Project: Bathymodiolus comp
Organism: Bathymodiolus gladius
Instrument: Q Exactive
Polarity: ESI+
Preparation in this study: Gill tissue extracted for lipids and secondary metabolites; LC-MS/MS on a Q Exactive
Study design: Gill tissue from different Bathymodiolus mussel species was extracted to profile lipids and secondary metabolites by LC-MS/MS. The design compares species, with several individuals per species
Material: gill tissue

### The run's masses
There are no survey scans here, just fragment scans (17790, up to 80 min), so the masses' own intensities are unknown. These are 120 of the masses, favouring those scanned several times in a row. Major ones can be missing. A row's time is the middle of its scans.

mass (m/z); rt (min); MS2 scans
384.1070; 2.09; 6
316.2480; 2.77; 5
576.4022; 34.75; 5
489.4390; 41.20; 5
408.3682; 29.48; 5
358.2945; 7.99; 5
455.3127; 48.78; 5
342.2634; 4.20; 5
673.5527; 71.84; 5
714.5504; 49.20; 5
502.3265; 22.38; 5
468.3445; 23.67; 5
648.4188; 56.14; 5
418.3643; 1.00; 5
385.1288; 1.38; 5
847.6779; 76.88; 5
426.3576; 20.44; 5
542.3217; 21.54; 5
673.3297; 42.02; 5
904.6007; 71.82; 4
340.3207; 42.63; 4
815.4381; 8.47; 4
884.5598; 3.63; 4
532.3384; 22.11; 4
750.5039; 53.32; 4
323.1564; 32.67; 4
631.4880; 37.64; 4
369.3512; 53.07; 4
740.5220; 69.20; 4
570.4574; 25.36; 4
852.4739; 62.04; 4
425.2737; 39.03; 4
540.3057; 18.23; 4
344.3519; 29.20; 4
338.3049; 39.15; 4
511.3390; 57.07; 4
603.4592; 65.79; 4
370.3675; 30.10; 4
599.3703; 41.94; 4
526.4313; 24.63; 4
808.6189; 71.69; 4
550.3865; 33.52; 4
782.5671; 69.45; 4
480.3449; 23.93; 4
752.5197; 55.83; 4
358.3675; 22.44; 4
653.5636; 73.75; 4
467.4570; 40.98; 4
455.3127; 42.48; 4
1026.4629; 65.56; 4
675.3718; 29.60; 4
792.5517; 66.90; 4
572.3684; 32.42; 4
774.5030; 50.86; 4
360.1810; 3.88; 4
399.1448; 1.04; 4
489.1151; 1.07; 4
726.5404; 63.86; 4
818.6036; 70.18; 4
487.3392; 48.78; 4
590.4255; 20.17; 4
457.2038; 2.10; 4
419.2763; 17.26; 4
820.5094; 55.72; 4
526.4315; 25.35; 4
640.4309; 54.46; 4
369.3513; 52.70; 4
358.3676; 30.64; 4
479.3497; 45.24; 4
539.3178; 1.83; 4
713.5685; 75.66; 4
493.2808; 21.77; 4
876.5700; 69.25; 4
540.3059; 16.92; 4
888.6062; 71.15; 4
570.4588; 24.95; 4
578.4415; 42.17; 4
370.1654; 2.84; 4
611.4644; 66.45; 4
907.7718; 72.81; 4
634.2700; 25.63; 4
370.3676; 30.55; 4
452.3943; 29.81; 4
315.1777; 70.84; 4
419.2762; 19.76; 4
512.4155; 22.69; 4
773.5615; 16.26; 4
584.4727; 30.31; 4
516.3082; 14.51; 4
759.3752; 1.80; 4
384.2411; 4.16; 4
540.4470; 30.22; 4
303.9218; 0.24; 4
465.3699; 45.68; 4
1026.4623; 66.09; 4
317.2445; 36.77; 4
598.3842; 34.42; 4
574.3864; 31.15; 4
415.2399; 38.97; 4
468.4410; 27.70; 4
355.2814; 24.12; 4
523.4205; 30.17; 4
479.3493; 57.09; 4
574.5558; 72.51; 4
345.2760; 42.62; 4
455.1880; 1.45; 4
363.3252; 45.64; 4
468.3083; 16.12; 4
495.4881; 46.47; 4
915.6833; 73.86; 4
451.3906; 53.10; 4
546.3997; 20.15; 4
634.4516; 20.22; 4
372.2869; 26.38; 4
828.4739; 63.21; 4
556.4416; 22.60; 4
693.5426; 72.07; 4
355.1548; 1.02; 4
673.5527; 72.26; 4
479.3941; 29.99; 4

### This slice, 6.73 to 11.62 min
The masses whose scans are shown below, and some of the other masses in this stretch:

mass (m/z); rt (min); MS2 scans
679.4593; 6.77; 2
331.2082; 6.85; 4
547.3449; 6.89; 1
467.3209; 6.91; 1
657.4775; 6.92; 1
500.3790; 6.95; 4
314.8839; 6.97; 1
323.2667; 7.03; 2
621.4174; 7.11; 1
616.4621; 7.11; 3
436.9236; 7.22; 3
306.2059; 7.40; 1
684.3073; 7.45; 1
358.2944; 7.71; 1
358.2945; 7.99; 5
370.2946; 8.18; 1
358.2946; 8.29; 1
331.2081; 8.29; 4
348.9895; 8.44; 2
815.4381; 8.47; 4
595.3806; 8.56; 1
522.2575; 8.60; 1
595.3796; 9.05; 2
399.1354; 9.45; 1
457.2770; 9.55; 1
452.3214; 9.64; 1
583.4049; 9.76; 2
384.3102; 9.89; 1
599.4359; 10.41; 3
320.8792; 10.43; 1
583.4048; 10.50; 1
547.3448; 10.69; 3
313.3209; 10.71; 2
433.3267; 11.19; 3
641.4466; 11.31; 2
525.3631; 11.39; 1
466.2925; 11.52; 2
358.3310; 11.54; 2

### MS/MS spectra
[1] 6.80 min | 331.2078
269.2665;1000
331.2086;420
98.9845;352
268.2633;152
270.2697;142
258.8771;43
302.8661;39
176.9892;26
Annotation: Ion formula probably C15H32NaO6+. Another ion of the same compound would help confirm this. Much of the strong signal is not assigned to this ion.

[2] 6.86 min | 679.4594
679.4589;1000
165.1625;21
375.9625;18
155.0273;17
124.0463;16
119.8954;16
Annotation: Composition C33H68NaO12+; not identified further. Another ion of the same compound would help confirm this.

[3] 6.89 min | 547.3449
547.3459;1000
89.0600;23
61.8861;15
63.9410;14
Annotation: Ion formula probably C26H52NaO10+. Another ion of the same compound would help confirm this.

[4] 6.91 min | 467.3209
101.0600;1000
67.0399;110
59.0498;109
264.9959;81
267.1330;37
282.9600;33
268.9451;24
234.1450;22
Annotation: Ion formula probably C23H47O9+. Confidence 0.52.
Peak assignments: 59.0498 = C3H7O+; 101.0600 = C5H9O2+
Ranked candidates for C23H46O9 [M+H]+: CC(=O)OC(C)COC(C)COC(C)COC(C)COC(C)COC(C)COC(C)CO (in silico) 0.11; none of these 0.89

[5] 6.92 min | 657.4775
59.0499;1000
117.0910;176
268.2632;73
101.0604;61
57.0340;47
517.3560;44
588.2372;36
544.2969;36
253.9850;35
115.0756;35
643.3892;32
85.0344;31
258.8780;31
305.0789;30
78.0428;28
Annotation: Likely PPG (11), CC(O)COC(C)COC(C)COC(C)COC(C)COC(C)COC(C)COC(C)COC(C)COC(C)COC(C)CO (C33H68O12, [M+H]+). Confidence 0.90. Class: Organooxygen compounds.
Peak assignments: 57.0340 = C3H5O+; 59.0499 = C3H7O+; 101.0604 = C5H9O2+; 117.0910 = C6H13O2+
Ranked candidates for C33H68O12 [M+H]+: PPG (11), CC(O)COC(C)COC(C)COC(C)COC(C)COC(C)COC(C)COC(C)COC(C)COC(C)COC(C)CO 0.90; none of these 0.10

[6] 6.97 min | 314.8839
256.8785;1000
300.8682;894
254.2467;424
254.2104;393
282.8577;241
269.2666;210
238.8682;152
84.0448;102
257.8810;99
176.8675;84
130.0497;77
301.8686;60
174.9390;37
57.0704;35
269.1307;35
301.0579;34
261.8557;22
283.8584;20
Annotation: Reads as inorganic or metal-containing ion. Confidence 0.80.

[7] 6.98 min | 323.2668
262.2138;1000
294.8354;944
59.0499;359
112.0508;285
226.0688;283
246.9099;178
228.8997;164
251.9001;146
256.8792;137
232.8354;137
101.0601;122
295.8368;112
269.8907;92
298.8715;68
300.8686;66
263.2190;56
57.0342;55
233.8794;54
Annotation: Ion formula probably C17H36N2NaO2+.

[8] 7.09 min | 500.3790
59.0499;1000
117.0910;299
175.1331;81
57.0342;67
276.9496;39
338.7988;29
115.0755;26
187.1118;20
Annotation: Likely PPG (8), CC(O)COC(C)COC(C)COC(C)COC(C)COC(C)COC(C)COC(C)CO (C24H50O9, [M+NH4]+). Confidence 0.72. Class: Organooxygen compounds.
Peak assignments: 57.0342 = C3H5O+; 59.0499 = C3H7O+; 117.0910 = C6H13O2+; 175.1331 = C9H19O3+
Ranked candidates for C24H50O9 [M+NH4]+: PPG (8), CC(O)COC(C)COC(C)COC(C)COC(C)COC(C)COC(C)COC(C)CO 0.72; CC(O)COC(C)COC(C)COC(C)COCC(C)OCC(C)OCC(C)OCC(C)O 0.06; none of these 0.22

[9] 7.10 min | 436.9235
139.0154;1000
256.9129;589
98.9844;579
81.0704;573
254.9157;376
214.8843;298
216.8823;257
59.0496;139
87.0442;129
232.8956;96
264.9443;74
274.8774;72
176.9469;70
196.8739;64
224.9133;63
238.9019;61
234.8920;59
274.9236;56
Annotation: Reads as inorganic or metal-containing ion. Confidence 0.80.

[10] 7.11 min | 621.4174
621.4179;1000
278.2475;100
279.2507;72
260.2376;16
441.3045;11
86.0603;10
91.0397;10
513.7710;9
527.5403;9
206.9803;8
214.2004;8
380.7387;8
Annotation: Composition C30H62NaO11+; not identified further. Another ion of the same compound would help confirm this.

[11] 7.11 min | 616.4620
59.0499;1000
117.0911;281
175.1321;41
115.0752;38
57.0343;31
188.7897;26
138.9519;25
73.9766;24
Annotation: Tentatively PPG (10), CC(O)COC(C)COC(C)COC(C)COC(C)COC(C)COC(C)COC(C)COC(C)COC(C)CO (C30H62O11, [M+NH4]+). Confidence 0.58. Class: Organooxygen compounds.
Peak assignments: 59.0499 = C3H7O+; 117.0911 = C6H13O2+
Ranked candidates for C30H62O11 [M+NH4]+: PPG (10), CC(O)COC(C)COC(C)COC(C)COC(C)COC(C)COC(C)COC(C)COC(C)COC(C)CO 0.58; CC(O)COC(C)COC(C)COC(C)COC(C)COCC(C)OCC(C)OCC(C)OCC(C)OCC(C)O 0.06; none of these 0.36

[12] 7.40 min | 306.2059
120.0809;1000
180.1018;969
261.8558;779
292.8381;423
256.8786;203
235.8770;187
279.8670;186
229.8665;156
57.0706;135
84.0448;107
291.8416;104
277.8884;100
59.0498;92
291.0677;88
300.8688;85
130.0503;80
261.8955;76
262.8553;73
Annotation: Ion C18H28NO3+, likely [M+H]+ of C18H27NO3; structure open. Confidence 0.98. Class: Carboxylic acids and derivatives.
Peak assignments: 57.0706 = C4H9+; 59.0498 = C3H7O+; 84.0448 = C4H6NO+; 120.0809 = C8H10N+; 130.0503 = C5H8NO3+; 180.1018 = C10H14NO2+
Ranked candidates for C18H27NO3 [M+H]+: Phe-C9:0, CCCCCCCCC(=O)NC(Cc1ccccc1)C(=O)O 0.06; methyl 2-(octanoylamino)-3-phenylpropanoate, CCCCCCCC(=O)NC(Cc1ccccc1)C(=O)OC (in silico) 0.05; none of these 0.89

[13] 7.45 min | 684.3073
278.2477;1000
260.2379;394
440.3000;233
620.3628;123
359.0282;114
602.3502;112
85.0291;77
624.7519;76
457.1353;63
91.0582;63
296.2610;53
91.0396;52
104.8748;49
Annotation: Small ions: 91.0396 C3H7O3+, 85.0291 C4H5O2+.

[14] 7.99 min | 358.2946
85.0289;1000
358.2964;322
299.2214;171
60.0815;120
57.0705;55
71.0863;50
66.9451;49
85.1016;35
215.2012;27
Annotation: Fragments are those of a acylcarnitine. Mass fits CAR 13:0, C20H39NO4, as [M+H]+. Branching and the place of the chain on the backbone are not determined.
Peak assignments: 57.0705 = C4H9+; 60.0815 = C3H10N+; 71.0863 = C5H11+; 85.0289 = C4H5O2+; 358.2964 = C20H40NO4+ (precursor)

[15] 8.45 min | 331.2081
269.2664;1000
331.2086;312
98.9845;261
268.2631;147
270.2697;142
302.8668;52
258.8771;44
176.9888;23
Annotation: Composition C15H32NaO6+; not identified further. Another ion of the same compound would help confirm this. Much of the strong signal is not assigned to this ion.

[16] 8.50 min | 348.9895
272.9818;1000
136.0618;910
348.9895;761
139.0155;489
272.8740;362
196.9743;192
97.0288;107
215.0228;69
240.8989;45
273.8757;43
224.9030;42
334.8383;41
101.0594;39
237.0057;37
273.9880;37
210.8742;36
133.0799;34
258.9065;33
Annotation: Tentatively Tris(1-chloro-2-propyl)phosphate, CC(CCl)OP(=O)(OC(C)CCl)OC(C)CCl (C9H18Cl3O4P, [M+Na]+).

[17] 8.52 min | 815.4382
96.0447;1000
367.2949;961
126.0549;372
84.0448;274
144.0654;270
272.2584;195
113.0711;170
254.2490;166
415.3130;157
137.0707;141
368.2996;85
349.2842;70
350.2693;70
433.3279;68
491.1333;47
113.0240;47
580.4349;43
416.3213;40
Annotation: Small ions: 144.0654 C6H10NO3+, 126.0549 C6H8NO2+, 113.0711 C5H9N2O+, 96.0447 C5H6NO+, 84.0448 C4H6NO+.

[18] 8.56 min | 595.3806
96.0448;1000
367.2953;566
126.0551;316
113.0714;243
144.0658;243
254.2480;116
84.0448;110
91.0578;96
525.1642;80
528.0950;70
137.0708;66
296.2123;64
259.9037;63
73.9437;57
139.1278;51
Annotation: Ranked ion formulas (unconfirmed): C29H51N6O7+, score 0.15. Small ions: 144.0658 C6H10NO3+, 137.0708 C7H9N2O+, 126.0551 C6H8NO2+, 113.0714 C5H9N2O+, 96.0448 C5H6NO+, 84.0448 C4H6NO+.

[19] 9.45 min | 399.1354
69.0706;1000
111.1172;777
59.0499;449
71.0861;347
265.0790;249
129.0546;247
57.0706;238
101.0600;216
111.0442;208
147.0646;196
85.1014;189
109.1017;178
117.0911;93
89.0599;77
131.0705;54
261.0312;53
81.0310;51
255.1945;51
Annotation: Small ions: 131.0705 C6H11O3+, 129.0546 C6H9O3+, 117.0911 C6H13O2+, 111.1172 C8H15+, 111.0442 C6H7O2+, 109.1017 C8H13+, 101.0600 C5H9O2+, 89.0599 C4H9O2+, 85.1014 C6H13+, 71.0861 C5H11+, 69.0706 C5H9+, 57.0706 C4H9+.

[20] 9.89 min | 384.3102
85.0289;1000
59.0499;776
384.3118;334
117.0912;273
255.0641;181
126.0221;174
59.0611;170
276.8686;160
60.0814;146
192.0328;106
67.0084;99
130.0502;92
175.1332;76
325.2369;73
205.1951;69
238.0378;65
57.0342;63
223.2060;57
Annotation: CAR 15:1, C22H41NO4, [M+H]+; acylcarnitine by its class-specific fragments. Double-bond position and branching are not determined.
Peak assignments: 57.0342 = C3H5O+; 59.0499 = C3H7O+; 60.0814 = C3H10N+; 85.0289 = C4H5O2+; 117.0912 = C6H13O2+; 130.0502 = C5H8NO3+; 175.1332 = C9H19O3+; 205.1951 = C15H25+; 223.2060 = C15H27O+; 384.3118 = C22H42NO4+ (precursor)

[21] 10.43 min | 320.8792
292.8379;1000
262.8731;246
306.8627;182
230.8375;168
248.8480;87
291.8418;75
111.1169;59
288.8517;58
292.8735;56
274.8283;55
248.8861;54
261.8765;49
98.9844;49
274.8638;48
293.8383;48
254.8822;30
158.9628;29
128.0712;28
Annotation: Reads as inorganic or metal-containing ion. Confidence 0.80.

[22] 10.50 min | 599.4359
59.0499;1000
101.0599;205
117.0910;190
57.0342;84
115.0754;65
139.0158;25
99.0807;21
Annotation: [M+H]+ of C30H62O11; a weak lead is CC(O)COC(C)COC(C)COC(C)COC(C)COCC(C)OCC(C)OCC(C)OCC(C)OCC(C)O or something close to it. Confidence 0.52. Class: Organooxygen compounds.
Peak assignments: 57.0342 = C3H5O+; 59.0499 = C3H7O+; 101.0599 = C5H9O2+; 115.0754 = C6H11O2+; 117.0910 = C6H13O2+

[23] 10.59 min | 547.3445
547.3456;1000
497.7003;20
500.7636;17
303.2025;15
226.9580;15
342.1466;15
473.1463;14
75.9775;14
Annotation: Ion formula probably C26H52NaO10+. Another ion of the same compound would help confirm this.

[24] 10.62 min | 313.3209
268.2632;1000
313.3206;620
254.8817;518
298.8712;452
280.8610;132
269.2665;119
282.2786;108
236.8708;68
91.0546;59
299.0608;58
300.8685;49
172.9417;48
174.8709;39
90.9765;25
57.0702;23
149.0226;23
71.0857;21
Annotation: Ion formula probably C19H41N2O+.

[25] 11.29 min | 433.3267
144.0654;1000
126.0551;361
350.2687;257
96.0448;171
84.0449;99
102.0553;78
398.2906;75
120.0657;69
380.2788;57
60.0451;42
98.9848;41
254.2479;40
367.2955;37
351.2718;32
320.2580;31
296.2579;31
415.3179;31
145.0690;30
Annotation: Ion formula probably C22H45N2O6+. Confidence 0.84.
Peak assignments: 60.0451 = C2H6NO+; 84.0449 = C4H6NO+; 96.0448 = C5H6NO+; 102.0553 = C4H8NO2+; 120.0657 = C4H10NO3+; 126.0551 = C6H8NO2+; 144.0654 = C6H10NO3+; 350.2687 = C21H36NO3+; 398.2906 = C22H40NO5+ (loss of H2O + NH3)

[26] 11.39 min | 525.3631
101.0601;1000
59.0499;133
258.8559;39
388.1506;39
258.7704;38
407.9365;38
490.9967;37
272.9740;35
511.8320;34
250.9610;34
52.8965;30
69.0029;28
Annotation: Composition C26H53O10+; not identified further. A better scan would help confirm this. Confidence 0.92.
Peak assignments: 59.0499 = C3H7O+; 101.0601 = C5H9O2+
Ranked candidates for C26H52O10 [M+H]+: CC(=O)OCCCOCCCOCCCOCCCOCCCOCCCOCCCOCCCO 0.23; CCCCCCCOCCOCCOCCOCCOCCOCCOCCOCCC(=O)OCC 0.03; none of these 0.74

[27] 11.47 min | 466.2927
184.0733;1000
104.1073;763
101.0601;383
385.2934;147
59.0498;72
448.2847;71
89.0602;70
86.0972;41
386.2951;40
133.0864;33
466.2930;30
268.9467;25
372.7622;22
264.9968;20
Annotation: lysophosphatidylcholine; LPC 14:1; C22H44NO7P; [M+H]+.
Peak assignments: 59.0498 = C3H7O+; 86.0972 = C5H12N+; 89.0602 = C4H9O2+; 101.0601 = C5H9O2+; 104.1073 = C5H14NO+; 184.0733 = C5H15NO4P+; 448.2847 = C22H43NO6P+ (loss of H2O); 466.2930 = C22H45NO7P+ (precursor)

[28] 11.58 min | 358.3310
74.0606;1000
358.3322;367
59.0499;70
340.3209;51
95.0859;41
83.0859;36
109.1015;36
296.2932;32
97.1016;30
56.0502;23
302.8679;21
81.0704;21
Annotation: Level 3: related to the [M+H]+ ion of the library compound, CCCCCCCCCCCCCCCCCC(=O)NC(C(=O)O)C(C)C, with -C2H2 (-26.0157 Da). Likely C21H43NO3, observed as [M+H]+. Treat the relationship as a lead only.
Peak assignments: 56.0502 = C3H6N+; 59.0499 = C3H7O+; 74.0606 = C3H8NO+; 81.0704 = C6H9+; 83.0859 = C6H11+; 95.0859 = C7H11+; 97.1016 = C7H13+; 109.1015 = C8H13+; 358.3322 = C21H44NO3+ (precursor)

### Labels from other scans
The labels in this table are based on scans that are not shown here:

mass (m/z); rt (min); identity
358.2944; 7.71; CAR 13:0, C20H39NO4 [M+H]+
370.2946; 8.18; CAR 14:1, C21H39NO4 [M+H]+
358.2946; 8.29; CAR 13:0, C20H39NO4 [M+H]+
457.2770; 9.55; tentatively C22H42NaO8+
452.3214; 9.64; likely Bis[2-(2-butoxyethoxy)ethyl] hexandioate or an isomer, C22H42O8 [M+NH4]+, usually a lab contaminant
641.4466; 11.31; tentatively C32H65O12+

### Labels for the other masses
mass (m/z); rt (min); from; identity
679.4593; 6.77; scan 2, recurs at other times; probably C33H68NaO12+ (perhaps background, or a peak's tail)
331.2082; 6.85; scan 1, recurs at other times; tentatively C15H32NaO6+ (the spectrum may be mixed) (perhaps background, or a peak's tail)
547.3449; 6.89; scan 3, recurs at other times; tentatively C26H52NaO10+ (perhaps background, or a peak's tail)
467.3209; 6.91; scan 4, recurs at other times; tentatively C23H47O9+ (perhaps background, or a peak's tail)
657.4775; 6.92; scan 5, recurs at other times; likely PPG (11), C33H68O12 [M+H]+, usually a lab contaminant (perhaps background, or a peak's tail)
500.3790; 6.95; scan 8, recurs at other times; likely PPG (8), C24H50O9 [M+NH4]+, usually a lab contaminant (perhaps background, or a peak's tail)
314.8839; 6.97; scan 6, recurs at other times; probably an inorganic or metal-containing ion (perhaps background, or a peak's tail)
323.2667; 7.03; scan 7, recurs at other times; tentatively C17H36N2NaO2+ (perhaps background, or a peak's tail)
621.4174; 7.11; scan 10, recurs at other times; probably C30H62NaO11+ (perhaps background, or a peak's tail)
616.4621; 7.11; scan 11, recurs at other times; tentatively PPG (10), C30H62O11 [M+NH4]+, usually a lab contaminant (perhaps background, or a peak's tail)
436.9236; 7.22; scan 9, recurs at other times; probably an inorganic or metal-containing ion (perhaps background, or a peak's tail)
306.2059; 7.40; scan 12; probably C18H27NO3 [M+H]+
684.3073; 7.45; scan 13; not assigned
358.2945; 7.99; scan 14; CAR 13:0, C20H39NO4 [M+H]+
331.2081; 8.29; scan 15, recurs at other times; probably C15H32NaO6+ (the spectrum may be mixed) (perhaps background, or a peak's tail)
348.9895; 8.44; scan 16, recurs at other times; tentatively Tris(1-chloro-2-propyl)phosphate, C9H18Cl3O4P [M+Na]+, usually a lab contaminant (perhaps background, or a peak's tail)
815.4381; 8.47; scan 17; not assigned
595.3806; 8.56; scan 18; not assigned
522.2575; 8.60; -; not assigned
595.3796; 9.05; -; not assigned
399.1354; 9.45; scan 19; not assigned
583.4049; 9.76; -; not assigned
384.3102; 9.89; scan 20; CAR 15:1, C22H41NO4 [M+H]+
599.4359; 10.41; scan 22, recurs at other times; tentatively CC(O)COC(C)COC(C)COC(C)COC(C)COCC(C)OCC(C)OCC(C)OCC(C)OCC(C)O or an isomer, C30H62O11 [M+H]+, usually a lab contaminant (perhaps background, or a peak's tail)
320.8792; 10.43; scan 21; probably an inorganic or metal-containing ion
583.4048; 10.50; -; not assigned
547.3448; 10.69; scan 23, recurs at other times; tentatively C26H52NaO10+ (perhaps background, or a peak's tail)
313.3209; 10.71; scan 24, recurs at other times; tentatively C19H41N2O+ (perhaps background, or a peak's tail)
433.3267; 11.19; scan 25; tentatively C22H45N2O6+
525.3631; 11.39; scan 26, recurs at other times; probably C26H53O10+ (perhaps background, or a peak's tail)
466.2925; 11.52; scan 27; LPC 14:1, C22H44NO7P [M+H]+
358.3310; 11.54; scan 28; probably C21H43NO3 [M+H]+